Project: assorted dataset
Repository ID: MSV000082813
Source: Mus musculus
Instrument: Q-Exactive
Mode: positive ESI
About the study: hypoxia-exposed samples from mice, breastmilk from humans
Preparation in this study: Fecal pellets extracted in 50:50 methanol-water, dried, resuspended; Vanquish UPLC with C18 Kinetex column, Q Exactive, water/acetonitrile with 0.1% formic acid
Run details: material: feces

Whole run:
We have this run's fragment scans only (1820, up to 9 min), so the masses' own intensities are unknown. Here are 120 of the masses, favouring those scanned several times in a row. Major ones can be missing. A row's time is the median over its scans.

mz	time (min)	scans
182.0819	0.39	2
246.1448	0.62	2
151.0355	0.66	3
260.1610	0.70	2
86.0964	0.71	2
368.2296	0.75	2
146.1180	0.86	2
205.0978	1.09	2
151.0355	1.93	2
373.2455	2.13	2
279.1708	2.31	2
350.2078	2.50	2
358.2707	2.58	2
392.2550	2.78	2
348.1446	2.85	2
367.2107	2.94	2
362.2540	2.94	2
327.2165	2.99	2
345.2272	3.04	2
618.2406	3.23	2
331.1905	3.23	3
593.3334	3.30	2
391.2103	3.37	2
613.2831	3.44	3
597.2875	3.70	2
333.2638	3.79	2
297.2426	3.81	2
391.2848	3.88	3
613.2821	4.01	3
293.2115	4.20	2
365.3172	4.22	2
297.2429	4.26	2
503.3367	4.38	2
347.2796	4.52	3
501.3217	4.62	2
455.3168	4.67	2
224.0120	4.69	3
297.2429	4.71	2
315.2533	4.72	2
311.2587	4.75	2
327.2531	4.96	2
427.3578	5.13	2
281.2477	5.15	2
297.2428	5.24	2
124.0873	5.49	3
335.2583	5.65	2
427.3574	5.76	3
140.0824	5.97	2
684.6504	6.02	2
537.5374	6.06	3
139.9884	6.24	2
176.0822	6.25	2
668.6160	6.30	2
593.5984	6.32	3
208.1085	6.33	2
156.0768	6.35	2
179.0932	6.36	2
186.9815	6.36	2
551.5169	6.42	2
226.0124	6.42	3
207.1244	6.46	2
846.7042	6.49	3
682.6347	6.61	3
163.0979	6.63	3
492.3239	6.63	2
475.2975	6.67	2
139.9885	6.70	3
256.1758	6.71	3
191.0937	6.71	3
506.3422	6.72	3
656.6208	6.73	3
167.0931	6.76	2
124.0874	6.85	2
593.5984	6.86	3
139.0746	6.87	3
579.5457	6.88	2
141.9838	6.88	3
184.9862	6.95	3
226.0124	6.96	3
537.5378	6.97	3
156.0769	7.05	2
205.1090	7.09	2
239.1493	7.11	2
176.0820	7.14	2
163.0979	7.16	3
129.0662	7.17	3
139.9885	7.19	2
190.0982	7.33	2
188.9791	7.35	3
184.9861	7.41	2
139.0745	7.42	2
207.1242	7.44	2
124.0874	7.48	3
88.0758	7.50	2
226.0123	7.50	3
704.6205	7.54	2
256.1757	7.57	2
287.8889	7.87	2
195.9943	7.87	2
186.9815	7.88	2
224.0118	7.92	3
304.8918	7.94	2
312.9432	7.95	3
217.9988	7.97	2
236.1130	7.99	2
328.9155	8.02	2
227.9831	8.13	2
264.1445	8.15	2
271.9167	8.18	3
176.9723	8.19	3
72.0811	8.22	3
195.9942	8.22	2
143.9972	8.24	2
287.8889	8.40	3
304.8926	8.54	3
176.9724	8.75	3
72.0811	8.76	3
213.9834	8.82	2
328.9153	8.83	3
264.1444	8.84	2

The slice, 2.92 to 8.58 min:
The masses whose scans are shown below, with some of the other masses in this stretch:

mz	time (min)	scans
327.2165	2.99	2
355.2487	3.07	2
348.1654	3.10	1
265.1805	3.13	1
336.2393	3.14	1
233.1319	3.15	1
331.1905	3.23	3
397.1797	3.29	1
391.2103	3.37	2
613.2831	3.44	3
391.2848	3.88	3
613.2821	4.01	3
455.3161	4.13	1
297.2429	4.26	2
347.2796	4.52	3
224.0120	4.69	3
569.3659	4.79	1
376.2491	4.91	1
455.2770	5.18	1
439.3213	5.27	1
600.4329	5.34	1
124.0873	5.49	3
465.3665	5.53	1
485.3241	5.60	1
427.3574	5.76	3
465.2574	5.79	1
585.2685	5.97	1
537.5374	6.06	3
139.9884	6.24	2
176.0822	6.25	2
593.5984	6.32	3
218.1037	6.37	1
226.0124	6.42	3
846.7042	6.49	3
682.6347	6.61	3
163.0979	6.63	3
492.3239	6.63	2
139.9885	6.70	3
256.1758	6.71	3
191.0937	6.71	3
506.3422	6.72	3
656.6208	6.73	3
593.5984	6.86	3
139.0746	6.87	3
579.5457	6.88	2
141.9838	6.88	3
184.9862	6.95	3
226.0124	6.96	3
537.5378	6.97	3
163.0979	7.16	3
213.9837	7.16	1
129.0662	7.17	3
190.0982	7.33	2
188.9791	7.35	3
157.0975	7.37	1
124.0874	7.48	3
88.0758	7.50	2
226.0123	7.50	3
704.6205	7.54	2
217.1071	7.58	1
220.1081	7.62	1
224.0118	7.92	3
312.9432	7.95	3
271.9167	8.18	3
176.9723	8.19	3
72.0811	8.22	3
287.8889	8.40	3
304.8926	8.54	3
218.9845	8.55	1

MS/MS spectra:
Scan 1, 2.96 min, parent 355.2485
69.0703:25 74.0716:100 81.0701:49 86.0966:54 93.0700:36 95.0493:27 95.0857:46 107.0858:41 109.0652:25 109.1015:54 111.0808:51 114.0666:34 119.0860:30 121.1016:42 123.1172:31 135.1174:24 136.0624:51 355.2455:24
Low-mass fragments fit 136.0624 C5H6N5+, 135.1174 C10H15+, 123.1172 C9H15+, 121.1016 C9H13+, 119.0860 C9H11+, 114.0666 C4H8N3O+, 111.0808 C7H11O+, 109.1015 C8H13+, 109.0652 C7H9O+, 107.0858 C8H11+, 95.0857 C7H11+, 95.0493 C6H7O+, 93.0700 C7H9+, 86.0966 C5H12N+, 81.0701 C6H9+, 74.0716 C2H8N3+, 69.0703 C5H9+. Commonly read as 136.0624 (protonated adenine), 86.0966 (leucine or isoleucine immonium), though other structures fit. Formula: undetermined. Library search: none.

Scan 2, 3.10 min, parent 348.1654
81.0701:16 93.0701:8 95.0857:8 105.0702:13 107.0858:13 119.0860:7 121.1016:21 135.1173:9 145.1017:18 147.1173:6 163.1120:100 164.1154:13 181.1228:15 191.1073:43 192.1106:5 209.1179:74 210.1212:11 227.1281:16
Likely formula C15H22O8 ([M+NH4]+, ion C15H26NO8+).
Peaks:
- m/z 81.0701 C6H9+
- m/z 93.0701 C7H9+
- m/z 95.0857 C7H11+
- m/z 105.0702 C8H9+
- m/z 107.0858 C8H11+
- m/z 119.0860 C9H11+
- m/z 121.1016 C9H13+
- m/z 135.1173 C10H15+
- m/z 145.1017 C11H13+
- m/z 147.1173 C11H15+
- m/z 163.1120 C11H15O+ (C4H11NO7 lost)
- m/z 181.1228 C11H17O2+ (C4H9NO6 lost)
- m/z 191.1073 C12H15O2+
- m/z 209.1179 C12H17O3+ (C3H9NO5 lost)
- m/z 227.1281 C12H19O4+ (C3H7NO4 lost)

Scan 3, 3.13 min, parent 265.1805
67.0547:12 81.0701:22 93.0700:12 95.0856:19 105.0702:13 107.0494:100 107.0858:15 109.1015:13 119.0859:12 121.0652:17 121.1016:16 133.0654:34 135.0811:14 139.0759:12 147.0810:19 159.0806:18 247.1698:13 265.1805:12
Composition C16H25O3+; not identified further.
Peaks:
- m/z 67.0547 C5H7+ (C11H18O3 lost)
- m/z 81.0701 C6H9+ (C10H16O3 lost)
- m/z 93.0700 C7H9+ (C9H16O3 lost)
- m/z 95.0856 C7H11+ (C9H14O3 lost)
- m/z 105.0702 C8H9+ (C8H16O3 lost)
- m/z 107.0494 C7H7O+ (C9H18O2 lost)
- m/z 107.0858 C8H11+ (C8H14O3 lost)
- m/z 109.1015 C8H13+ (C8H12O3 lost)
- m/z 119.0859 C9H11+ (C7H14O3 lost)
- m/z 121.0652 C8H9O+ (C8H16O2 lost)
- m/z 121.1016 C9H13+ (C7H12O3 lost)
- m/z 133.0654 C9H9O+ (C7H16O2 lost)
- m/z 135.0811 C9H11O+ (C7H14O2 lost)
- m/z 139.0759 C8H11O2+ (C8H14O lost)
- m/z 147.0810 C10H11O+ (C6H14O2 lost)
- m/z 247.1698 C16H23O2+ (H2O lost)
- m/z 265.1805 C16H25O3+ (precursor)

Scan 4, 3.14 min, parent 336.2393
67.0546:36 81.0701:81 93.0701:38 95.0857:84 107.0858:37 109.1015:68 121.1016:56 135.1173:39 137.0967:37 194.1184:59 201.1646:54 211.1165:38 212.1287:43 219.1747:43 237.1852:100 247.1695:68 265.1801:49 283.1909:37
Composition C16H34NO6+; not identified further. Class: Fatty Acyls.
Peaks:
- m/z 67.0546 C5H7+
- m/z 81.0701 C6H9+
- m/z 93.0701 C7H9+
- m/z 95.0857 C7H11+
- m/z 107.0858 C8H11+
- m/z 109.1015 C8H13+
- m/z 121.1016 C9H13+
- m/z 135.1173 C10H15+
- m/z 137.0967 C9H13O+
- m/z 201.1646 C15H21+
- m/z 219.1747 C15H23O+
- m/z 237.1852 C15H25O2+
- m/z 247.1695 C16H23O2+
- m/z 265.1801 C16H25O3+
- m/z 283.1909 C16H27O4+ (2 H2O + NH3 lost)

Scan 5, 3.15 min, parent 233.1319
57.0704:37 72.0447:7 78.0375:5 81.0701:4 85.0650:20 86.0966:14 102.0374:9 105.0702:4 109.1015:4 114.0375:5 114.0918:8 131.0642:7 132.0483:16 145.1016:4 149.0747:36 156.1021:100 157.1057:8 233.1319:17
Likely formula C10H20N2O2S ([M+H]+, ion C10H21N2O2S+).
Peaks:
- m/z 57.0704 C4H9+ (C6H12N2O2S lost)
- m/z 72.0447 C3H6NO+ (C7H15NOS lost)
- m/z 78.0375 C2H8NS+ (C8H13NO2 lost)
- m/z 81.0701 C6H9+ (C4H12N2O2S lost)
- m/z 85.0650 C5H9O+ (C5H12N2OS lost)
- m/z 86.0966 C5H12N+ (C5H9NO2S lost)
- m/z 102.0374 C4H8NS+ (C6H13NO2 lost)
- m/z 105.0702 C8H9+
- m/z 114.0375 C5H8NS+ (C5H13NO2 lost)
- m/z 114.0918 C6H12NO+ (C4H9NOS lost)
- m/z 131.0642 C5H11N2S+ (C5H10O2 lost)
- m/z 132.0483 C5H10NOS+ (C5H11NO lost)
- m/z 149.0747 C5H13N2OS+ (C5H8O lost)
- m/z 156.1021 C8H14NO2+ (C2H7NS lost)
- m/z 233.1319 C10H21N2O2S+ (precursor)
Candidates for C10H20N2O2S [M+H]+, with the chance of each:
- CCC(C)C(=O)NCCC(=O)NCCS (in silico), p=15%
- none of these, p=85%

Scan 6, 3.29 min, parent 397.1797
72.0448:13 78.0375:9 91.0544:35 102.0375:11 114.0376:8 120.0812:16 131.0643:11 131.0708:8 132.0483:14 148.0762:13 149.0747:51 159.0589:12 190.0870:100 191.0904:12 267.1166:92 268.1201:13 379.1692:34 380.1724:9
Likely formula C19H28N2O5S ([M+H]+, ion C19H29N2O5S+).
Peaks:
- m/z 72.0448 C3H6NO+
- m/z 78.0375 C2H8NS+
- m/z 91.0544 C7H7+
- m/z 102.0375 C4H8NS+
- m/z 114.0376 C5H8NS+
- m/z 120.0812 C8H10N+
- m/z 131.0643 C5H11N2S+
- m/z 131.0708 C6H11O3+
- m/z 132.0483 C5H10NOS+
- m/z 148.0762 C9H10NO+
- m/z 149.0747 C5H13N2OS+
- m/z 159.0589 C6H11N2OS+
- m/z 190.0870 C11H12NO2+
- m/z 267.1166 C13H19N2O2S+ (C6H10O3 lost)
- m/z 379.1692 C19H27N2O4S+ (H2O lost)
Candidates for C19H28N2O5S [M+H]+, with the chance of each:
- CC(C)(CO)C(O)C(=O)NCCC(=O)NCCSC(=O)Cc1ccccc1 (in silico), p=21%
- none of these, p=79%

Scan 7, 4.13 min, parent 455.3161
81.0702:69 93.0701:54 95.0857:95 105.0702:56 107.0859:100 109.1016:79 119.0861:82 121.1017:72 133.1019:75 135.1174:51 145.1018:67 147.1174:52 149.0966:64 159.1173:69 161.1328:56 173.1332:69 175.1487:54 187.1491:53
Low-mass fragments fit 173.1332 C13H17+, 161.1328 C12H17+, 159.1173 C12H15+, 149.0966 C10H13O+, 147.1174 C11H15+, 145.1018 C11H13+, 135.1174 C10H15+, 133.1019 C10H13+, 121.1017 C9H13+, 119.0861 C9H11+, 109.1016 C8H13+, 107.0859 C8H11+, 105.0702 C8H9+, 95.0857 C7H11+, 93.0701 C7H9+, 81.0702 C6H9+. Formula: undetermined. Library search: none.

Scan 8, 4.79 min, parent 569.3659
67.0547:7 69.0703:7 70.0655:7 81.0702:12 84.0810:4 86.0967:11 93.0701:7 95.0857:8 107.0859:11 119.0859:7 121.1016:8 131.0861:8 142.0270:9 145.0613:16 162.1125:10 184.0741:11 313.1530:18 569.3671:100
Low-mass fragments fit 162.1125 C7H16NO3+, 145.0613 C5H9N2O3+, 131.0861 C10H11+, 121.1016 C9H13+, 119.0859 C9H11+, 107.0859 C8H11+, 95.0857 C7H11+, 93.0701 C7H9+, 86.0967 C5H12N+, 84.0810 C5H10N+, 81.0702 C6H9+, 70.0655 C4H8N+, 69.0703 C5H9+, 67.0547 C5H7+. Commonly read as 84.0810 (lysine or pipecolate immonium), 70.0655 (proline immonium), though other structures fit. Ranked ion formulas (unconfirmed): C27H49N6O7+ 0.16. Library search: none.

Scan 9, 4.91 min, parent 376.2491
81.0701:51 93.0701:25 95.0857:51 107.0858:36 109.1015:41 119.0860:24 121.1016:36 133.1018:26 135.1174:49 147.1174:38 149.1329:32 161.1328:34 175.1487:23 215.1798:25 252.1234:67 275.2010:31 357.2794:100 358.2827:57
Composition C22H34NO4+; not identified further. This scan alone may not settle the call.
Peaks:
- m/z 81.0701 C6H9+
- m/z 93.0701 C7H9+
- m/z 95.0857 C7H11+
- m/z 107.0858 C8H11+
- m/z 109.1015 C8H13+
- m/z 119.0860 C9H11+
- m/z 121.1016 C9H13+
- m/z 133.1018 C10H13+
- m/z 135.1174 C10H15+
- m/z 147.1174 C11H15+
- m/z 149.1329 C11H17+
- m/z 161.1328 C12H17+
- m/z 175.1487 C13H19+
- m/z 215.1798 C16H23+ (C6H11NO4 lost)
- m/z 252.1234 C13H18NO4+ (C9H16 lost)
- m/z 275.2010 C18H27O2+ (C4H7NO2 lost)

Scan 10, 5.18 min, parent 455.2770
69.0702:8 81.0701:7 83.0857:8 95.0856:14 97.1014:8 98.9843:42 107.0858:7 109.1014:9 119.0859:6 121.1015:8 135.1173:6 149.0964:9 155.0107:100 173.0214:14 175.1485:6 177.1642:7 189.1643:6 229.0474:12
A weak lead: LPG O-15:1, C21H43O8P, [M+H]+.
Peaks:
- m/z 69.0702 C5H9+
- m/z 81.0701 C6H9+
- m/z 83.0857 C6H11+
- m/z 95.0856 C7H11+
- m/z 97.1014 C7H13+
- m/z 98.9843 H4O4P+
- m/z 107.0858 C8H11+
- m/z 109.1014 C8H13+
- m/z 119.0859 C9H11+
- m/z 121.1015 C9H13+
- m/z 135.1173 C10H15+
- m/z 149.0964 C10H13O+
- m/z 155.0107 C3H8O5P+
- m/z 173.0214 C3H10O6P+
- m/z 175.1485 C13H19+
- m/z 177.1642 C13H21+
- m/z 189.1643 C14H21+
- m/z 229.0474 C6H14O7P+

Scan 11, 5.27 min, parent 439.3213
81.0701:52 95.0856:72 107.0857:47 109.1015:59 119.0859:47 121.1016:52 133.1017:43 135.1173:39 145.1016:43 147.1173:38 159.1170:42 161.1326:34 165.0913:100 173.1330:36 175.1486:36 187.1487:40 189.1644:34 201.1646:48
Low-mass fragments fit 173.1330 C13H17+, 161.1326 C12H17+, 159.1170 C12H15+, 147.1173 C11H15+, 145.1016 C11H13+, 135.1173 C10H15+, 133.1017 C10H13+, 121.1016 C9H13+, 119.0859 C9H11+, 109.1015 C8H13+, 107.0857 C8H11+, 95.0856 C7H11+, 81.0701 C6H9+. Formula: undetermined. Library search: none.

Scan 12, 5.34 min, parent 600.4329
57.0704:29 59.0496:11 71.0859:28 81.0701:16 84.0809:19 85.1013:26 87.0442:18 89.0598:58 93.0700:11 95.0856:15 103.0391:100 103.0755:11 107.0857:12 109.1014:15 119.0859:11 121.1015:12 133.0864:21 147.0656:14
Likely formula C29H58O11 ([M+NH4]+, ion C29H62NO11+). This scan alone may not settle the call.
Peaks:
- m/z 57.0704 C4H9+
- m/z 59.0496 C3H7O+
- m/z 71.0859 C5H11+
- m/z 81.0701 C6H9+
- m/z 85.1013 C6H13+
- m/z 87.0442 C4H7O2+
- m/z 89.0598 C4H9O2+
- m/z 93.0700 C7H9+
- m/z 95.0856 C7H11+
- m/z 103.0391 C4H7O3+
- m/z 103.0755 C5H11O2+
- m/z 107.0857 C8H11+
- m/z 109.1014 C8H13+
- m/z 119.0859 C9H11+
- m/z 121.1015 C9H13+
- m/z 133.0864 C6H13O3+
- m/z 147.0656 C6H11O4+
Candidates for C29H58O11 [M+NH4]+, with the chance of each:
- CCCCCCCCCCCOCCOCCOCCOCCOCCOCCOCCOCCOCC(=O)O (in silico), p=17%
- none of these, p=83%

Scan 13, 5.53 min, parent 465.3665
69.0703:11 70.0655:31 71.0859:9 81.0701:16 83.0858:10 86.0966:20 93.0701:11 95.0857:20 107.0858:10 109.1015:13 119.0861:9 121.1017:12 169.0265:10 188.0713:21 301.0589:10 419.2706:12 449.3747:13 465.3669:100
Low-mass fragments fit 121.1017 C9H13+, 119.0861 C9H11+, 109.1015 C8H13+, 107.0858 C8H11+, 95.0857 C7H11+, 93.0701 C7H9+, 86.0966 C5H12N+, 83.0858 C6H11+, 81.0701 C6H9+, 71.0859 C5H11+, 70.0655 C4H8N+, 69.0703 C5H9+. Commonly read as 86.0966 (leucine or isoleucine immonium), 70.0655 (proline immonium), though other structures fit. Formula: undetermined. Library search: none.

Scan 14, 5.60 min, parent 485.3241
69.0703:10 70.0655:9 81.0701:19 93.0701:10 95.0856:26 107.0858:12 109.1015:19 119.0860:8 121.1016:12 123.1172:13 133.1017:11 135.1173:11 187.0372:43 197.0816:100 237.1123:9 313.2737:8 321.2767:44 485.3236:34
Low-mass fragments fit 135.1173 C10H15+, 133.1017 C10H13+, 123.1172 C9H15+, 121.1016 C9H13+, 119.0860 C9H11+, 109.1015 C8H13+, 107.0858 C8H11+, 95.0856 C7H11+, 93.0701 C7H9+, 81.0701 C6H9+, 70.0655 C4H8N+, 69.0703 C5H9+. Ranked ion formulas (unconfirmed): C28H46NaO5+ 0.13. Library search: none.

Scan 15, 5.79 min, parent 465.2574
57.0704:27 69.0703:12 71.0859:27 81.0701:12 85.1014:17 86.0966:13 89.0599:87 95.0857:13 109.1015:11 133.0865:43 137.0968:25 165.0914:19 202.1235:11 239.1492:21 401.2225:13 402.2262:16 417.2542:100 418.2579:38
Precursor loses CH4S to 417.2542. Low-mass fragments fit 165.0914 C10H13O2+, 137.0968 C9H13O+, 133.0865 C6H13O3+, 109.1015 C8H13+, 95.0857 C7H11+, 89.0599 C4H9O2+, 86.0966 C5H12N+, 85.1014 C6H13+, 81.0701 C6H9+, 71.0859 C5H11+, 69.0703 C5H9+, 57.0704 C4H9+. Commonly read as 133.0865 (polyethylene glycol unit), 89.0599 (polyethylene glycol unit), though other structures fit. Formula: undetermined. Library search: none.

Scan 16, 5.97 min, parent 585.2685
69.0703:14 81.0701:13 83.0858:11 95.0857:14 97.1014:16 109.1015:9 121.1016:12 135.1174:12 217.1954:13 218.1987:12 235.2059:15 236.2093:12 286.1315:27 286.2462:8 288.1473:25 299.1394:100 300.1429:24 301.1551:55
Low-mass fragments fit 135.1174 C10H15+, 121.1016 C9H13+, 109.1015 C8H13+, 97.1014 C7H13+, 95.0857 C7H11+, 83.0858 C6H11+, 81.0701 C6H9+, 69.0703 C5H9+. Formula: undetermined. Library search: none.

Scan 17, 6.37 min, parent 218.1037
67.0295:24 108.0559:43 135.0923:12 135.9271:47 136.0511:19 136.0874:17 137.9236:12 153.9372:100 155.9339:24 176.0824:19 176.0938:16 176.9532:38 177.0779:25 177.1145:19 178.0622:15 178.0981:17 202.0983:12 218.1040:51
Precursor loses C2H2O to 176.0938. Low-mass fragments fit 136.0874 C7H10N3+, 135.0923 C8H11N2+, 108.0559 C5H6N3+, 67.0295 C3H3N2+. Formula: undetermined. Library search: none.

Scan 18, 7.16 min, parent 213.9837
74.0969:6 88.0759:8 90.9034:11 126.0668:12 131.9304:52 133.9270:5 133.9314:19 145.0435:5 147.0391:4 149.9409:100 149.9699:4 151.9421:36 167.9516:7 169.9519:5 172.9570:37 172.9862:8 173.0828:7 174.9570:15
Likely inorganic or metal-containing ion.

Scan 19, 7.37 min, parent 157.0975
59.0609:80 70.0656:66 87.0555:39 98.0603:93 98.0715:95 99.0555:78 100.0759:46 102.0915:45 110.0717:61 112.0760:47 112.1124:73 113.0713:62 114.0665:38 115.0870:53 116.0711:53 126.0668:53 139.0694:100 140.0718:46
Composition C7H13N2O2+; not identified further.
Peaks:
- m/z 59.0609 C2H7N2+ (C5H6O2 lost)
- m/z 70.0656 C4H8N+ (C3H5NO2 lost)
- m/z 87.0555 C3H7N2O+ (C4H6O lost)
- m/z 98.0603 C5H8NO+ (C2H5NO lost)
- m/z 99.0555 C4H7N2O+ (C3H6O lost)
- m/z 100.0759 C5H10NO+ (C2H3NO lost)
- m/z 102.0915 C5H12NO+ (C2HNO lost)
- m/z 112.0760 C6H10NO+ (CH3NO lost)
- m/z 113.0713 C5H9N2O+ (C2H4O lost)
- m/z 115.0870 C5H11N2O+ (C2H2O lost)
- m/z 116.0711 C5H10NO2+ (C2H3N lost)

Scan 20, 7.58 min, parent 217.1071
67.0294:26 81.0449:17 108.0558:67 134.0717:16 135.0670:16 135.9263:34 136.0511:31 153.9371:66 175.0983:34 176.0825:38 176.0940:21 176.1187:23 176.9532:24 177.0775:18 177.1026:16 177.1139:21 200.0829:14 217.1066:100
Low-mass fragments fit 135.0670 C6H7N4+, 134.0717 C7H8N3+, 108.0558 C5H6N3+, 81.0449 C4H5N2+, 67.0294 C3H3N2+. Formula: undetermined. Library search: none.

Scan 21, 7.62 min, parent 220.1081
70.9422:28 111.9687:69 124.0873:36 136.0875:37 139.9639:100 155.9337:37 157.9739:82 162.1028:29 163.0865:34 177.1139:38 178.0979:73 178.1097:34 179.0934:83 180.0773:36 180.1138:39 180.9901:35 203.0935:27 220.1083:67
Precursor loses C2H2O to 178.0979. Low-mass fragments fit 163.0865 C9H11N2O+, 162.1028 C9H12N3+, 136.0875 C7H10N3+, 124.0873 C6H10N3+. Formula: undetermined. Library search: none.

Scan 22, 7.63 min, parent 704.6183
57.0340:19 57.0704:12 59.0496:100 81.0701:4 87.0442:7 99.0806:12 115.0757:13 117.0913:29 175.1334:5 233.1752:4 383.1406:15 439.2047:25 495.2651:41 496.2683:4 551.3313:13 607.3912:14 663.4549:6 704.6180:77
A weak lead: Cer 42:1;O4, C42H83NO5, [M+Na]+. This ion alone may not settle the call.
Peaks:
- m/z 57.0340 C3H5O+
- m/z 57.0704 C4H9+
- m/z 59.0496 C3H7O+
- m/z 87.0442 C4H7O2+
- m/z 99.0806 C6H11O+
- m/z 115.0757 C6H11O2+
- m/z 117.0913 C6H13O2+
- m/z 175.1334 C9H19O3+
- m/z 704.6180 C42H83NNaO5+ (precursor)

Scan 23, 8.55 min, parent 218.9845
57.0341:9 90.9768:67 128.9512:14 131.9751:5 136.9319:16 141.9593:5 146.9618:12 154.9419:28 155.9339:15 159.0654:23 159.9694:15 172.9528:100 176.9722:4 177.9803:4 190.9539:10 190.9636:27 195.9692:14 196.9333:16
Likely inorganic or metal-containing ion.

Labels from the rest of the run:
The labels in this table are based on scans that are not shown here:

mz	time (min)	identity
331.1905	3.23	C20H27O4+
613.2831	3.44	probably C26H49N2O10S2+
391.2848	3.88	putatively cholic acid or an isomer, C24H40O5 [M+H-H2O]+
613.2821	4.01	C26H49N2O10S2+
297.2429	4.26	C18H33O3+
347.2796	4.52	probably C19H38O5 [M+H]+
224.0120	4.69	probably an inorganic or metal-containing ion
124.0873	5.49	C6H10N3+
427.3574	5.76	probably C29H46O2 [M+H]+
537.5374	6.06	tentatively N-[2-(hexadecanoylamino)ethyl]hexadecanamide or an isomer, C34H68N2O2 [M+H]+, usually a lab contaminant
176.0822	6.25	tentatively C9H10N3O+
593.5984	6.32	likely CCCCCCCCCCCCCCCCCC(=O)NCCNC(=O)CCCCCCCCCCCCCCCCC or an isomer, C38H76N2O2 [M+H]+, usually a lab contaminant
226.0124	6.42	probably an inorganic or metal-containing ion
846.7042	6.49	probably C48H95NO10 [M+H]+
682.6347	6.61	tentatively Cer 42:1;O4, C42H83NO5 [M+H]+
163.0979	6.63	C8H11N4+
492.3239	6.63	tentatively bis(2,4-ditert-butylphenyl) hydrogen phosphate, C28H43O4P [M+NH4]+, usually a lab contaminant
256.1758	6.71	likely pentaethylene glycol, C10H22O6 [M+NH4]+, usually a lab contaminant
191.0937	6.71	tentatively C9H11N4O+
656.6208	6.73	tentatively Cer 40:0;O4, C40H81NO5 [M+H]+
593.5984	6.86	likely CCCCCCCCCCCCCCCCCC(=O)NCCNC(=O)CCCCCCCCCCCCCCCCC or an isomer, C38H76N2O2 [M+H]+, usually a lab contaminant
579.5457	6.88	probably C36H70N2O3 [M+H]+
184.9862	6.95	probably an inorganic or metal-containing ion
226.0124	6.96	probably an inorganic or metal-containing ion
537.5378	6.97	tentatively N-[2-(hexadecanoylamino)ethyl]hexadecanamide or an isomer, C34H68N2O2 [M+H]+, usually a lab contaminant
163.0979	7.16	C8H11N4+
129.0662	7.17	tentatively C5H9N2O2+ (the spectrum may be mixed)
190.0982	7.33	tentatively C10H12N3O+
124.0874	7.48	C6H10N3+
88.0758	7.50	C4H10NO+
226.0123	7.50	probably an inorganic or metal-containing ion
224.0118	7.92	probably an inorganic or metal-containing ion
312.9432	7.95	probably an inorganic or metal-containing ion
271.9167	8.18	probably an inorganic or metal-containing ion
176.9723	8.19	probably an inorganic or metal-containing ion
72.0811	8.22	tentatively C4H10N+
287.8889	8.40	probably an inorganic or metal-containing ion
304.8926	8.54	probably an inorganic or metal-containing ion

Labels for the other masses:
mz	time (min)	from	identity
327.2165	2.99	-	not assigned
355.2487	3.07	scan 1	not assigned
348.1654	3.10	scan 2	probably C15H22O8 [M+NH4]+
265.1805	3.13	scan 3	C16H25O3+
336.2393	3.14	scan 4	C16H34NO6+
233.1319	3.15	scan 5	probably C10H20N2O2S [M+H]+
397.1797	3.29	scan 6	probably C19H28N2O5S [M+H]+
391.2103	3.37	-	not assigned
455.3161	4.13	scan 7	not assigned
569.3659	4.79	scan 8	not assigned
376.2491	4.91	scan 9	probably C22H34NO4+
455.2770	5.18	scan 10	tentatively LPG O-15:1, C21H43O8P [M+H]+
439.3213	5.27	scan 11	not assigned
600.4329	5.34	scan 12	probably C29H58O11 [M+NH4]+
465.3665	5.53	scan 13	not assigned
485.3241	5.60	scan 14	not assigned
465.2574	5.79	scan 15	not assigned
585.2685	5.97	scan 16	not assigned
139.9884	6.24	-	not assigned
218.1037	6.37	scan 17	not assigned
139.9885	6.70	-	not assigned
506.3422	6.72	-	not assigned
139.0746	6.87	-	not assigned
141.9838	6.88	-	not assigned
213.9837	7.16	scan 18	probably an inorganic or metal-containing ion
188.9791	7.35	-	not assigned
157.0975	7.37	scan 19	C7H13N2O2+
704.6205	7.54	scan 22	tentatively Cer 42:1;O4, C42H83NO5 [M+Na]+
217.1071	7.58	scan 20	not assigned
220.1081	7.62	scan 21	not assigned
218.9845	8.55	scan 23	probably an inorganic or metal-containing ion